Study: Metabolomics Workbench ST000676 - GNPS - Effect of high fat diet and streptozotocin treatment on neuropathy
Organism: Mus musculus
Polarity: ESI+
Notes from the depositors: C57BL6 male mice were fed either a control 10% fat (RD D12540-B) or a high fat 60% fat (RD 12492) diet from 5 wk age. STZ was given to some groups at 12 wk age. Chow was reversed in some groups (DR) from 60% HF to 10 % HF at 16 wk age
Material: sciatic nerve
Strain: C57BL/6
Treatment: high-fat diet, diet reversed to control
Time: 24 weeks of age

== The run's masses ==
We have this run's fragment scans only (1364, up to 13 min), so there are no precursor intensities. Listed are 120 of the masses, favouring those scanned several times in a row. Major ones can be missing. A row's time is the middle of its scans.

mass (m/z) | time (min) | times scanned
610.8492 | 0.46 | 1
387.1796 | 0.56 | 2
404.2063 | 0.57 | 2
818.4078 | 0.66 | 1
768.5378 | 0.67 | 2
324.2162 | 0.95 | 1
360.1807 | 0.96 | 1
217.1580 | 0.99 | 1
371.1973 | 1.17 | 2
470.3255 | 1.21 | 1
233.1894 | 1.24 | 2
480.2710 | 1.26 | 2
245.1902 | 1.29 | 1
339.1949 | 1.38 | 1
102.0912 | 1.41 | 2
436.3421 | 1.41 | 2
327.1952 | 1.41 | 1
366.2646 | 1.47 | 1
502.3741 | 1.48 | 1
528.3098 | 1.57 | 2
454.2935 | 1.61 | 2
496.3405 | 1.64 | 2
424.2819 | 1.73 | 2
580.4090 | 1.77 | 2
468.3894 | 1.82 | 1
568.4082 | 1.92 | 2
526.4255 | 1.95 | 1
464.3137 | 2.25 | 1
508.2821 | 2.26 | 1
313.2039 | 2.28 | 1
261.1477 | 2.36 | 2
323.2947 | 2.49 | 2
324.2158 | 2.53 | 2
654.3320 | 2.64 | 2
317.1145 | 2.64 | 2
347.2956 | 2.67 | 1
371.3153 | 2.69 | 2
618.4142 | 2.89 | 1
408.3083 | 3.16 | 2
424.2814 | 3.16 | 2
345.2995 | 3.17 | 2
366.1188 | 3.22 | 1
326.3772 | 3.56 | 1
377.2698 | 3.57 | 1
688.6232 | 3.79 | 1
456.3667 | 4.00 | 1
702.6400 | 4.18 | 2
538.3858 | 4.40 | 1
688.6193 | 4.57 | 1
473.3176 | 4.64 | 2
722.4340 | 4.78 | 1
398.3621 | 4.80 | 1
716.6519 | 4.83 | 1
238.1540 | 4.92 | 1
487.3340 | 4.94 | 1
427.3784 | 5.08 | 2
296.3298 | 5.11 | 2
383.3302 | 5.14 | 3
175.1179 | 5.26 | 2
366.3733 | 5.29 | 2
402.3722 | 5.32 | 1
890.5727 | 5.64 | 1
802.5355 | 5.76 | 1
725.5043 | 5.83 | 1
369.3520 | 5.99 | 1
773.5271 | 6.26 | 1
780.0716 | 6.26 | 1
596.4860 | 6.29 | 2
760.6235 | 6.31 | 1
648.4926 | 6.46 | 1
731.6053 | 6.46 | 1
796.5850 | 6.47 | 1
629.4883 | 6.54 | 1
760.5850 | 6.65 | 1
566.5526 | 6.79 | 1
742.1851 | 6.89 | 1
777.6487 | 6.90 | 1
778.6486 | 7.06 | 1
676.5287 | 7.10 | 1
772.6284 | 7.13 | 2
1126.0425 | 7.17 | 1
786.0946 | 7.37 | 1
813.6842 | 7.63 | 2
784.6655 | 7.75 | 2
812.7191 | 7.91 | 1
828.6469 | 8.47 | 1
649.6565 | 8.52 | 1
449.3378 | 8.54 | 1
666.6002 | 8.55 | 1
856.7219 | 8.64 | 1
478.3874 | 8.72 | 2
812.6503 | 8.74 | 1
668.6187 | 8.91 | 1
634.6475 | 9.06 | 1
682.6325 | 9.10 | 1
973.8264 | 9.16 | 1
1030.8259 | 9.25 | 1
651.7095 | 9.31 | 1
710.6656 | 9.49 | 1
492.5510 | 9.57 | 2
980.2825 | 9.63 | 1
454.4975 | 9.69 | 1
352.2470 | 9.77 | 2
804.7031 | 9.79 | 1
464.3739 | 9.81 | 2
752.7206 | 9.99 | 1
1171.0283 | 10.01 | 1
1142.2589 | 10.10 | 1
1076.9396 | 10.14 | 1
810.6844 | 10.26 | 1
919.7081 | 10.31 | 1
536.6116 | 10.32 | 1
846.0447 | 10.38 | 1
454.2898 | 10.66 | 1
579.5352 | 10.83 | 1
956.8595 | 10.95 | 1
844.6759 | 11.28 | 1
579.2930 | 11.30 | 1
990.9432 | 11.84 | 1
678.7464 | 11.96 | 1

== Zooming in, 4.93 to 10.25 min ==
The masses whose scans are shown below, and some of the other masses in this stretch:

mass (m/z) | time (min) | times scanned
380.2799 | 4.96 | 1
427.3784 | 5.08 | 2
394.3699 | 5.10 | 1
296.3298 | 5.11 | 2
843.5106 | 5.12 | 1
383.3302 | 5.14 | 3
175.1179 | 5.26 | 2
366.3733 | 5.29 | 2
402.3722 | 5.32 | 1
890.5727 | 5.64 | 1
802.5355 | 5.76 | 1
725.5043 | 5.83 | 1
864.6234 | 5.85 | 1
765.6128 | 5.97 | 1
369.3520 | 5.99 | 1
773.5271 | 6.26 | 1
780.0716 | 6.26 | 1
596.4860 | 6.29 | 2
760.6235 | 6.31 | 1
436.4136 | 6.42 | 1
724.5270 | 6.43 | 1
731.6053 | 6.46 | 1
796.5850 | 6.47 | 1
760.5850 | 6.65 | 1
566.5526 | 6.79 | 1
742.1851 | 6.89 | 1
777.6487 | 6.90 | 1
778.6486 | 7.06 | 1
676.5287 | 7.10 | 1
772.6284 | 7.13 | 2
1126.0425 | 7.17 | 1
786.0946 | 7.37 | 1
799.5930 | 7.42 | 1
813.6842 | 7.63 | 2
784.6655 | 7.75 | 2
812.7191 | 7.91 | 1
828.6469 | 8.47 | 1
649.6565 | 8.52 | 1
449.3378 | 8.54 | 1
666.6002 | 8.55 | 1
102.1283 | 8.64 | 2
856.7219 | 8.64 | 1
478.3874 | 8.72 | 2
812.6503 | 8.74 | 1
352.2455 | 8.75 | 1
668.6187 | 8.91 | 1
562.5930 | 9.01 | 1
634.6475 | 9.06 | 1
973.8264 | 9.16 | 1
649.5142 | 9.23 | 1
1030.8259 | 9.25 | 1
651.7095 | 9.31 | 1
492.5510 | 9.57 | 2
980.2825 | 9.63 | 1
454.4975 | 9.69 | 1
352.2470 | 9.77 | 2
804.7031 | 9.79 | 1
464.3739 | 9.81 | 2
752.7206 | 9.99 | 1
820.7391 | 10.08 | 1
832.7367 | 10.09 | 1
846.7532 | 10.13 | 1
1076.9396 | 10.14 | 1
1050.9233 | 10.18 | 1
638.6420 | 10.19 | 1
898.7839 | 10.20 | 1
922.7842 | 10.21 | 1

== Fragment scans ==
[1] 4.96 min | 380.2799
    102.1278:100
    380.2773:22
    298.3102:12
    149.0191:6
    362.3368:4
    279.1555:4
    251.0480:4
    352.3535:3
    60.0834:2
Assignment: Small ions: 102.1278 C6H16N+. Ranked ion formulas (unconfirmed): C22H38NO4+, score 0.17.

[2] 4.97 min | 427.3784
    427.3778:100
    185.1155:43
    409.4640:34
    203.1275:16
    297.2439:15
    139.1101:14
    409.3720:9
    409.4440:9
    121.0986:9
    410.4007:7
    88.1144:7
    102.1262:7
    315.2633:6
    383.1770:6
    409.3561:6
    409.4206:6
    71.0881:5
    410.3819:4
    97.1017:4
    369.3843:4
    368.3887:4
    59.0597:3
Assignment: Ion C26H51O4+, likely [M+H]+ of C26H50O4; structure open.

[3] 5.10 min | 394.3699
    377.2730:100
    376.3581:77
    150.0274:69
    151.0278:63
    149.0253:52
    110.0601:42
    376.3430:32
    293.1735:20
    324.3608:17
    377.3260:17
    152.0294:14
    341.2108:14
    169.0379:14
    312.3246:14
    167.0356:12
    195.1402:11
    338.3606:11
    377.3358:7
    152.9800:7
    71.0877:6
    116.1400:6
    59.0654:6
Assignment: Losses from the precursor: H2O to 376.3581. Small ions: 110.0601 C6H8NO+.

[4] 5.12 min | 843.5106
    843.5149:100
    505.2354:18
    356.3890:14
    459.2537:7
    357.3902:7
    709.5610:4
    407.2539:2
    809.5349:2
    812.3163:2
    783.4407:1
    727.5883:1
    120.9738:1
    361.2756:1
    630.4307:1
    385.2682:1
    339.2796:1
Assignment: Composition C46H77NaO10P+; not identified further. Another ion of the same compound would help confirm this.

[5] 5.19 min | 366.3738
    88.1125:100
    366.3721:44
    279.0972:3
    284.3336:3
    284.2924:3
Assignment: [M+H]+ of C24H47NO; a weak lead is N-pentylnonadec-9-enamide, CCCCCCCCCC=CCCCCCCCC(=O)NCCCCC or something close to it. Estimated probability 0.51.
Fragment ions: 88.1125 C5H14N+ | 366.3721 precursor
Chance of each structure for C24H47NO [M+H]+: 16% N-pentylnonadec-9-enamide, CCCCCCCCCC=CCCCCCCCC(=O)NCCCCC | 84% none of these

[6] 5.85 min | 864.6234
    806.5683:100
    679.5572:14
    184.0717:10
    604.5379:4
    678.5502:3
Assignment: A weak lead: Hex2Cer 34:1;O2, C46H87NO13, [M+H]+. The selected precursor is its M+2 isotope peak. Estimated probability 0.63.

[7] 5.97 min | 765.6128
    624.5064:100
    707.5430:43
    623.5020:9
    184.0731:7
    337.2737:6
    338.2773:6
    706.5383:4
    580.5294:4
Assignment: Tentative composition C41H86N2O8P+. Estimated probability 0.85.
Fragment ions: 184.0731 C5H15NO4P+ | 337.2737 C21H37O3+ | 623.5020 C34H72O7P+ | 706.5383 C38H77NO8P+ loss of C3H9N

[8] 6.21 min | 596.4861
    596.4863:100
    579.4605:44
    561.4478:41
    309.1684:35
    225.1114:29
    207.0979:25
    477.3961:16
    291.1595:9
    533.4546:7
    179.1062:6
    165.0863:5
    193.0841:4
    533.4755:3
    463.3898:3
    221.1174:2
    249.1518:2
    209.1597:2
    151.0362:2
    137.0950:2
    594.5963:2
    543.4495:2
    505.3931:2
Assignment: Tentative composition C35H66NO6+. Estimated probability 0.66.
Fragment ions: 179.1062 C11H15O2+ | 221.1174 C13H17O3+ | 225.1114 C12H17O4+ | 291.1595 C17H23O4+ | 309.1684 C17H25O5+ | 463.3898 C33H51O+ | 477.3961 C33H51NO+• | 533.4546 C34H61O4+ loss of CH5NO2 | 561.4478 C35H61O5+ loss of H2O + NH3 | 579.4605 C35H63O6+ loss of NH3 | 596.4863 precursor

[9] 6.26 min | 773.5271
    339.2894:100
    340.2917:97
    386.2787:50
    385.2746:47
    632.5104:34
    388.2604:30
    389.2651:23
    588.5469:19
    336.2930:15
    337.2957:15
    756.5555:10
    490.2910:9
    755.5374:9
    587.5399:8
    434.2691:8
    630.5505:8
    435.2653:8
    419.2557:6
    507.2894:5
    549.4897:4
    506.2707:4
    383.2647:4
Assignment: A weak lead: PE O-40:9, C45H74NO7P, [M+H]+. The selected precursor is its M+1 isotope peak. Estimated probability 0.56.

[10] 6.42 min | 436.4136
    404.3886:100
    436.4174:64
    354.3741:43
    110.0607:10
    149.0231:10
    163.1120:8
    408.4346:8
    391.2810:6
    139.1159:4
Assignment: Tentative composition C28H54NO2+. Estimated probability 0.76.
Fragment ions: 110.0607 C6H8NO+ | 163.1120 C11H15O+ | 354.3741 C23H48NO+ loss of C5H6O | 404.3886 C27H50NO+ loss of CH4O | 436.4174 precursor

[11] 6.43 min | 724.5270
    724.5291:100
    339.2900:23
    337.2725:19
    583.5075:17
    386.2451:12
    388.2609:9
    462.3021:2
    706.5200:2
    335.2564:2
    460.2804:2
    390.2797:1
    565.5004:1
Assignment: A weak lead: PE O-36:5, C41H74NO7P, [M+H]+. Estimated probability 0.64.
Fragment ions: 335.2564 C21H35O3+ | 337.2725 C21H37O3+ | 339.2900 C21H39O3+ | 390.2797 C27H36NO+ | 460.2804 C23H43NO6P+ | 583.5075 C39H67O3+ | 724.5291 precursor

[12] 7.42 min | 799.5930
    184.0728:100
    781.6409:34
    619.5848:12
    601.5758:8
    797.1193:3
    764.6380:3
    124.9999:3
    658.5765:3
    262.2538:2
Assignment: Tentative composition C44H84N2O8P+. Estimated probability 0.52.
Fragment ions: 184.0728 C5H15NO4P+ | 619.5848 C36H80N2O3P+

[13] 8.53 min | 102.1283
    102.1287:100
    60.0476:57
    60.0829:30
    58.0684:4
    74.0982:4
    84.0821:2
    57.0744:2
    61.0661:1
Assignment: Tentative composition C6H16N+.

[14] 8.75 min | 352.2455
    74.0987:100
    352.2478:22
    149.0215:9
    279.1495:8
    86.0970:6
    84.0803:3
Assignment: Composition C20H34NO4+; not identified further. This scan alone may not settle the call.

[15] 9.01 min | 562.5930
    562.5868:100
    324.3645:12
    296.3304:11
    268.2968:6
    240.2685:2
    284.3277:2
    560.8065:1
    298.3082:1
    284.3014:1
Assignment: Tentative composition C38H76NO+.

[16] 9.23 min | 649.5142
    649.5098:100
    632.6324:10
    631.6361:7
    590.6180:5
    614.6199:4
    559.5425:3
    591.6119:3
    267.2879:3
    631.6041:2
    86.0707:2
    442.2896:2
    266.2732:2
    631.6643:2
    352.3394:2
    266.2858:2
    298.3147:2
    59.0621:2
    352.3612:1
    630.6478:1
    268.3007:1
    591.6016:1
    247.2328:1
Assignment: Small ions: 86.0707 C3H8N3+.

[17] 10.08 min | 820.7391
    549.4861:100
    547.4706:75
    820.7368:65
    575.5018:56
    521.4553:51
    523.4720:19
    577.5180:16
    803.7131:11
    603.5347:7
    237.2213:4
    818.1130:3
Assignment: triacylglycerol; TG 48:2; C51H94O6; [M+NH4]+.
Fragment ions: 237.2213 C16H29O+ | 521.4553 C33H61O4+ | 523.4720 C33H63O4+ | 547.4706 C35H63O4+ | 549.4861 C35H65O4+ | 575.5018 C37H67O4+ | 577.5180 C37H69O4+ | 603.5347 C39H71O4+ | 803.7131 C51H95O6+ loss of NH3 | 820.7368 precursor

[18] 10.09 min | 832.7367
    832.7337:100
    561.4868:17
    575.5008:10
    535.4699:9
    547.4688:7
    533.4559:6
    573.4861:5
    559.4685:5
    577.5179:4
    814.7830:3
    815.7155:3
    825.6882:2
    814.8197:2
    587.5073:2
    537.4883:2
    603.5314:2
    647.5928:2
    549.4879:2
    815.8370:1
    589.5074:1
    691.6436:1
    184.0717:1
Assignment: Level 3: TG 49:3 | C52H94O6 | [M+NH4]+. Only the total of carbons and double bonds is known.
Fragment ions: 533.4559 C34H61O4+ | 535.4699 C34H63O4+ | 537.4883 C34H65O4+ | 547.4688 C35H63O4+ | 549.4879 C35H65O4+ | 559.4685 C36H63O4+ | 561.4868 C36H65O4+ | 573.4861 C37H65O4+ | 575.5008 C37H67O4+ | 577.5179 C37H69O4+ | 603.5314 C39H71O4+ | 647.5928 C42H79O4+ | 815.7155 C52H95O6+ loss of NH3 | 832.7337 precursor

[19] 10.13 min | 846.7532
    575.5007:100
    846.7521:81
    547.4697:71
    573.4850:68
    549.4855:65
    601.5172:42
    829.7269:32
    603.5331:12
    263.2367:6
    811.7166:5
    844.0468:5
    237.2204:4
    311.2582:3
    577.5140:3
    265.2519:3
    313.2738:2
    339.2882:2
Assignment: Lipid: TG 50:3 (C53H96O6, [M+NH4]+).
Fragment ions: 237.2204 C16H29O+ | 263.2367 C18H31O+ | 547.4697 C35H63O4+ | 549.4855 C35H65O4+ | 573.4850 C37H65O4+ | 575.5007 C37H67O4+ | 601.5172 C39H69O4+ | 603.5331 C39H71O4+ | 811.7166 C53H95O5+ loss of H2O + NH3 | 829.7269 C53H97O6+ loss of NH3 | 846.7521 precursor

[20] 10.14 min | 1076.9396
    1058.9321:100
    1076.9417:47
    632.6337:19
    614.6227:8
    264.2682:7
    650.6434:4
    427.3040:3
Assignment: Lipid HexCer 60:3;O3 (C66H125NO9, [M+H]+); chains and positions are not fixed. Estimated probability 0.94.
Fragment ions: 264.2682 C18H34N+ | 614.6227 C42H80NO+ | 632.6337 C42H82NO2+ | 1058.9321 C66H124NO8+ loss of H2O | 1076.9417 precursor

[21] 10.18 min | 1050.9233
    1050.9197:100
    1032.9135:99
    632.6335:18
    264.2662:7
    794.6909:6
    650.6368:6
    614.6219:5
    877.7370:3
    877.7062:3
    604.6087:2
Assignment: Ion C64H124NO9+, likely [M+H]+ of C64H123NO9; structure open. Estimated probability 0.93.
Fragment ions: 614.6219 C42H80NO+ | 632.6335 C42H82NO2+ | 1032.9135 C64H122NO8+ loss of H2O | 1050.9197 precursor
Chance of each structure for C64H123NO9 [M+H]+: 17% CCCCCCCCCCCCCC=CC(O)C(COC1OC(CO)C(O)C(O)C1OC(=O)CCCCCCCCCCCCCCC)NC(=O)CCCCCCCCCCCCCCCCCCCCCCC (in silico) | 7% CCCCCCCCCCCCCC=CC(O)C(COC1OC(COC(=O)CCCCCCCCCCCCCCC)C(O)C(O)C1O)NC(=O)CCCCCCCCCCCCCCCCCCCCCCC (in silico) | 76% none of these

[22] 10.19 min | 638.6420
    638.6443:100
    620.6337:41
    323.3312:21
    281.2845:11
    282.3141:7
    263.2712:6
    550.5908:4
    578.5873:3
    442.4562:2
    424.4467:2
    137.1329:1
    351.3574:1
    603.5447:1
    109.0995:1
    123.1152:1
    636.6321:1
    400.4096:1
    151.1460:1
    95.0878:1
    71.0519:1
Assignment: Ion C41H84NO3+, likely [M+H]+ of C41H83NO3; structure open. Estimated probability 0.96.
Fragment ions: 263.2712 C19H35+ | 281.2845 C19H37O+ | 282.3141 C19H40N+ | 323.3312 C22H43O+ | 550.5908 C37H76NO+ loss of C4H8O2 | 578.5873 C38H76NO2+ loss of C3H8O | 620.6337 C41H82NO2+ loss of H2O | 638.6443 precursor

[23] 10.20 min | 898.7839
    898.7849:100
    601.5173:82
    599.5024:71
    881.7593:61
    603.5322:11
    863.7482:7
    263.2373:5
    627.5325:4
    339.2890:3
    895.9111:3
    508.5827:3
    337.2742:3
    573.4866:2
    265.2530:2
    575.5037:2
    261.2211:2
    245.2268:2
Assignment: Level 3: TG 54:5 | C57H100O6 | [M+NH4]+. Only the total of carbons and double bonds is known.
Fragment ions: 263.2373 C18H31O+ | 339.2890 C21H39O3+ | 599.5024 C39H67O4+ | 601.5173 C39H69O4+ | 603.5322 C39H71O4+ | 627.5325 C41H71O4+ | 863.7482 C57H99O5+ loss of H2O + NH3 | 881.7593 C57H101O6+ loss of NH3 | 898.7849 precursor

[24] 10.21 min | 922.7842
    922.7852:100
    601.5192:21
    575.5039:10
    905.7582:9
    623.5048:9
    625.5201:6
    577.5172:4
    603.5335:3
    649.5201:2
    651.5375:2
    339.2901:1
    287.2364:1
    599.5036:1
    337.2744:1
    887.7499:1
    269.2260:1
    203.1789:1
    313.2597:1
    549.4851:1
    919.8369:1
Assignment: Level 3: TG 56:7 | C59H100O6 | [M+NH4]+.
Fragment ions: 269.2260 C20H29+ | 287.2364 C20H31O+ | 337.2744 C21H37O3+ | 339.2901 C21H39O3+ | 575.5039 C37H67O4+ | 577.5172 C37H69O4+ | 599.5036 C39H67O4+ | 601.5192 C39H69O4+ | 603.5335 C39H71O4+ | 623.5048 C41H67O4+ | 625.5201 C41H69O4+ | 649.5201 C43H69O4+ | 887.7499 C59H99O5+ loss of H2O + NH3 | 905.7582 C59H101O6+ loss of NH3 | 922.7852 precursor

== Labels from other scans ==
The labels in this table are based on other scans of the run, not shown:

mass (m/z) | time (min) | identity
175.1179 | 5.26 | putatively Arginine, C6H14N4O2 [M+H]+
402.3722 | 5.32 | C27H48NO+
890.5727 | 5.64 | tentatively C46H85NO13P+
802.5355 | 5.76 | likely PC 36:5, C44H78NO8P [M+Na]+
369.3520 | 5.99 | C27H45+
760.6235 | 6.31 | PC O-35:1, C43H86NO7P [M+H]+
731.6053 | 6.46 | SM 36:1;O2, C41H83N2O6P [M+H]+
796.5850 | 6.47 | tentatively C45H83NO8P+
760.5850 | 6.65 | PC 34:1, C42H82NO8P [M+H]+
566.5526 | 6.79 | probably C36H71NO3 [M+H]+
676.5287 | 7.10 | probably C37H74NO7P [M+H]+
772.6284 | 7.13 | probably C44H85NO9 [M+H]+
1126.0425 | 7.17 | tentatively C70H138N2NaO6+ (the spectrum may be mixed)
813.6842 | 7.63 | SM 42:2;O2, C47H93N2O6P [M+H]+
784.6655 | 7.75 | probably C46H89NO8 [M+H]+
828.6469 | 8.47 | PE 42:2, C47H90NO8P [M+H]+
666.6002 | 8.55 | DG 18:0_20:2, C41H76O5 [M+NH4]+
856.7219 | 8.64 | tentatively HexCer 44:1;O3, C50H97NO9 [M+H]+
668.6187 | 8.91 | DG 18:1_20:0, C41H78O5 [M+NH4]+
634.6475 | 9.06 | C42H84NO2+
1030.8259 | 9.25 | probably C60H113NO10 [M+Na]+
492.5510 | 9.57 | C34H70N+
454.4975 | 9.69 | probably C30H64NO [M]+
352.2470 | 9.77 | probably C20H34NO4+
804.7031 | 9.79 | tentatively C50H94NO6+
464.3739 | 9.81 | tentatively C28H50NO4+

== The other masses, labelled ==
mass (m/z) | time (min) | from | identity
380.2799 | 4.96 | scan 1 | unlabelled
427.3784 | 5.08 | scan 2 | probably C26H50O4 [M+H]+
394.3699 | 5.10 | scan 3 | unlabelled
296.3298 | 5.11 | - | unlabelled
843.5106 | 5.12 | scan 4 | probably C46H77NaO10P+
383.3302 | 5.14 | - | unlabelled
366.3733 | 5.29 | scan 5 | tentatively N-pentylnonadec-9-enamide or an isomer, C24H47NO [M+H]+
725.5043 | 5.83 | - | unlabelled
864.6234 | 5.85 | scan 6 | perhaps an isotope peak of C46H88NO13+
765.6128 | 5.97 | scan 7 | tentatively C41H86N2O8P+
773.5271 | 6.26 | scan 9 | perhaps an isotope peak of C45H75NO7P+
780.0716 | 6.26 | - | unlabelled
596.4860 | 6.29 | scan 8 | tentatively C35H66NO6+
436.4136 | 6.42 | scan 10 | tentatively C28H54NO2+
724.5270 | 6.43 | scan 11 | tentatively PE O-36:5, C41H74NO7P [M+H]+
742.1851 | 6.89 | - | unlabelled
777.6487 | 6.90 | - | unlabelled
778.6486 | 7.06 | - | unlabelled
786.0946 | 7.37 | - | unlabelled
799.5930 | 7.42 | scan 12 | tentatively C44H84N2O8P+
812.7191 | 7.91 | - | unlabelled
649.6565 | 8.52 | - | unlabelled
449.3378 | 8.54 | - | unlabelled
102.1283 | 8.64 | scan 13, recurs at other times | tentatively C6H16N+ (perhaps background, or a peak's tail)
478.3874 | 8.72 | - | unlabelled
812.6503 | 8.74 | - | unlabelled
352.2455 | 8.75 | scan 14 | probably C20H34NO4+
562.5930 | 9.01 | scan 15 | tentatively C38H76NO+
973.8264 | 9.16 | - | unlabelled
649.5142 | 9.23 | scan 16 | unlabelled
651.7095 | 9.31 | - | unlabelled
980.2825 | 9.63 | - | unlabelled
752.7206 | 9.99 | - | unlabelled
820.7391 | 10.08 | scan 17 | TG 48:2, C51H94O6 [M+NH4]+
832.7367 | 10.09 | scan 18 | TG 49:3, C52H94O6 [M+NH4]+
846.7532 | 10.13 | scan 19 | TG 50:3, C53H96O6 [M+NH4]+
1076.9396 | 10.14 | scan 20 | HexCer 60:3;O3, C66H125NO9 [M+H]+
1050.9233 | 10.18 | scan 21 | probably C64H123NO9 [M+H]+
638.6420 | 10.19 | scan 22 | probably C41H83NO3 [M+H]+
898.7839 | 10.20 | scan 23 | TG 54:5, C57H100O6 [M+NH4]+
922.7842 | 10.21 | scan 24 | TG 56:7, C59H100O6 [M+NH4]+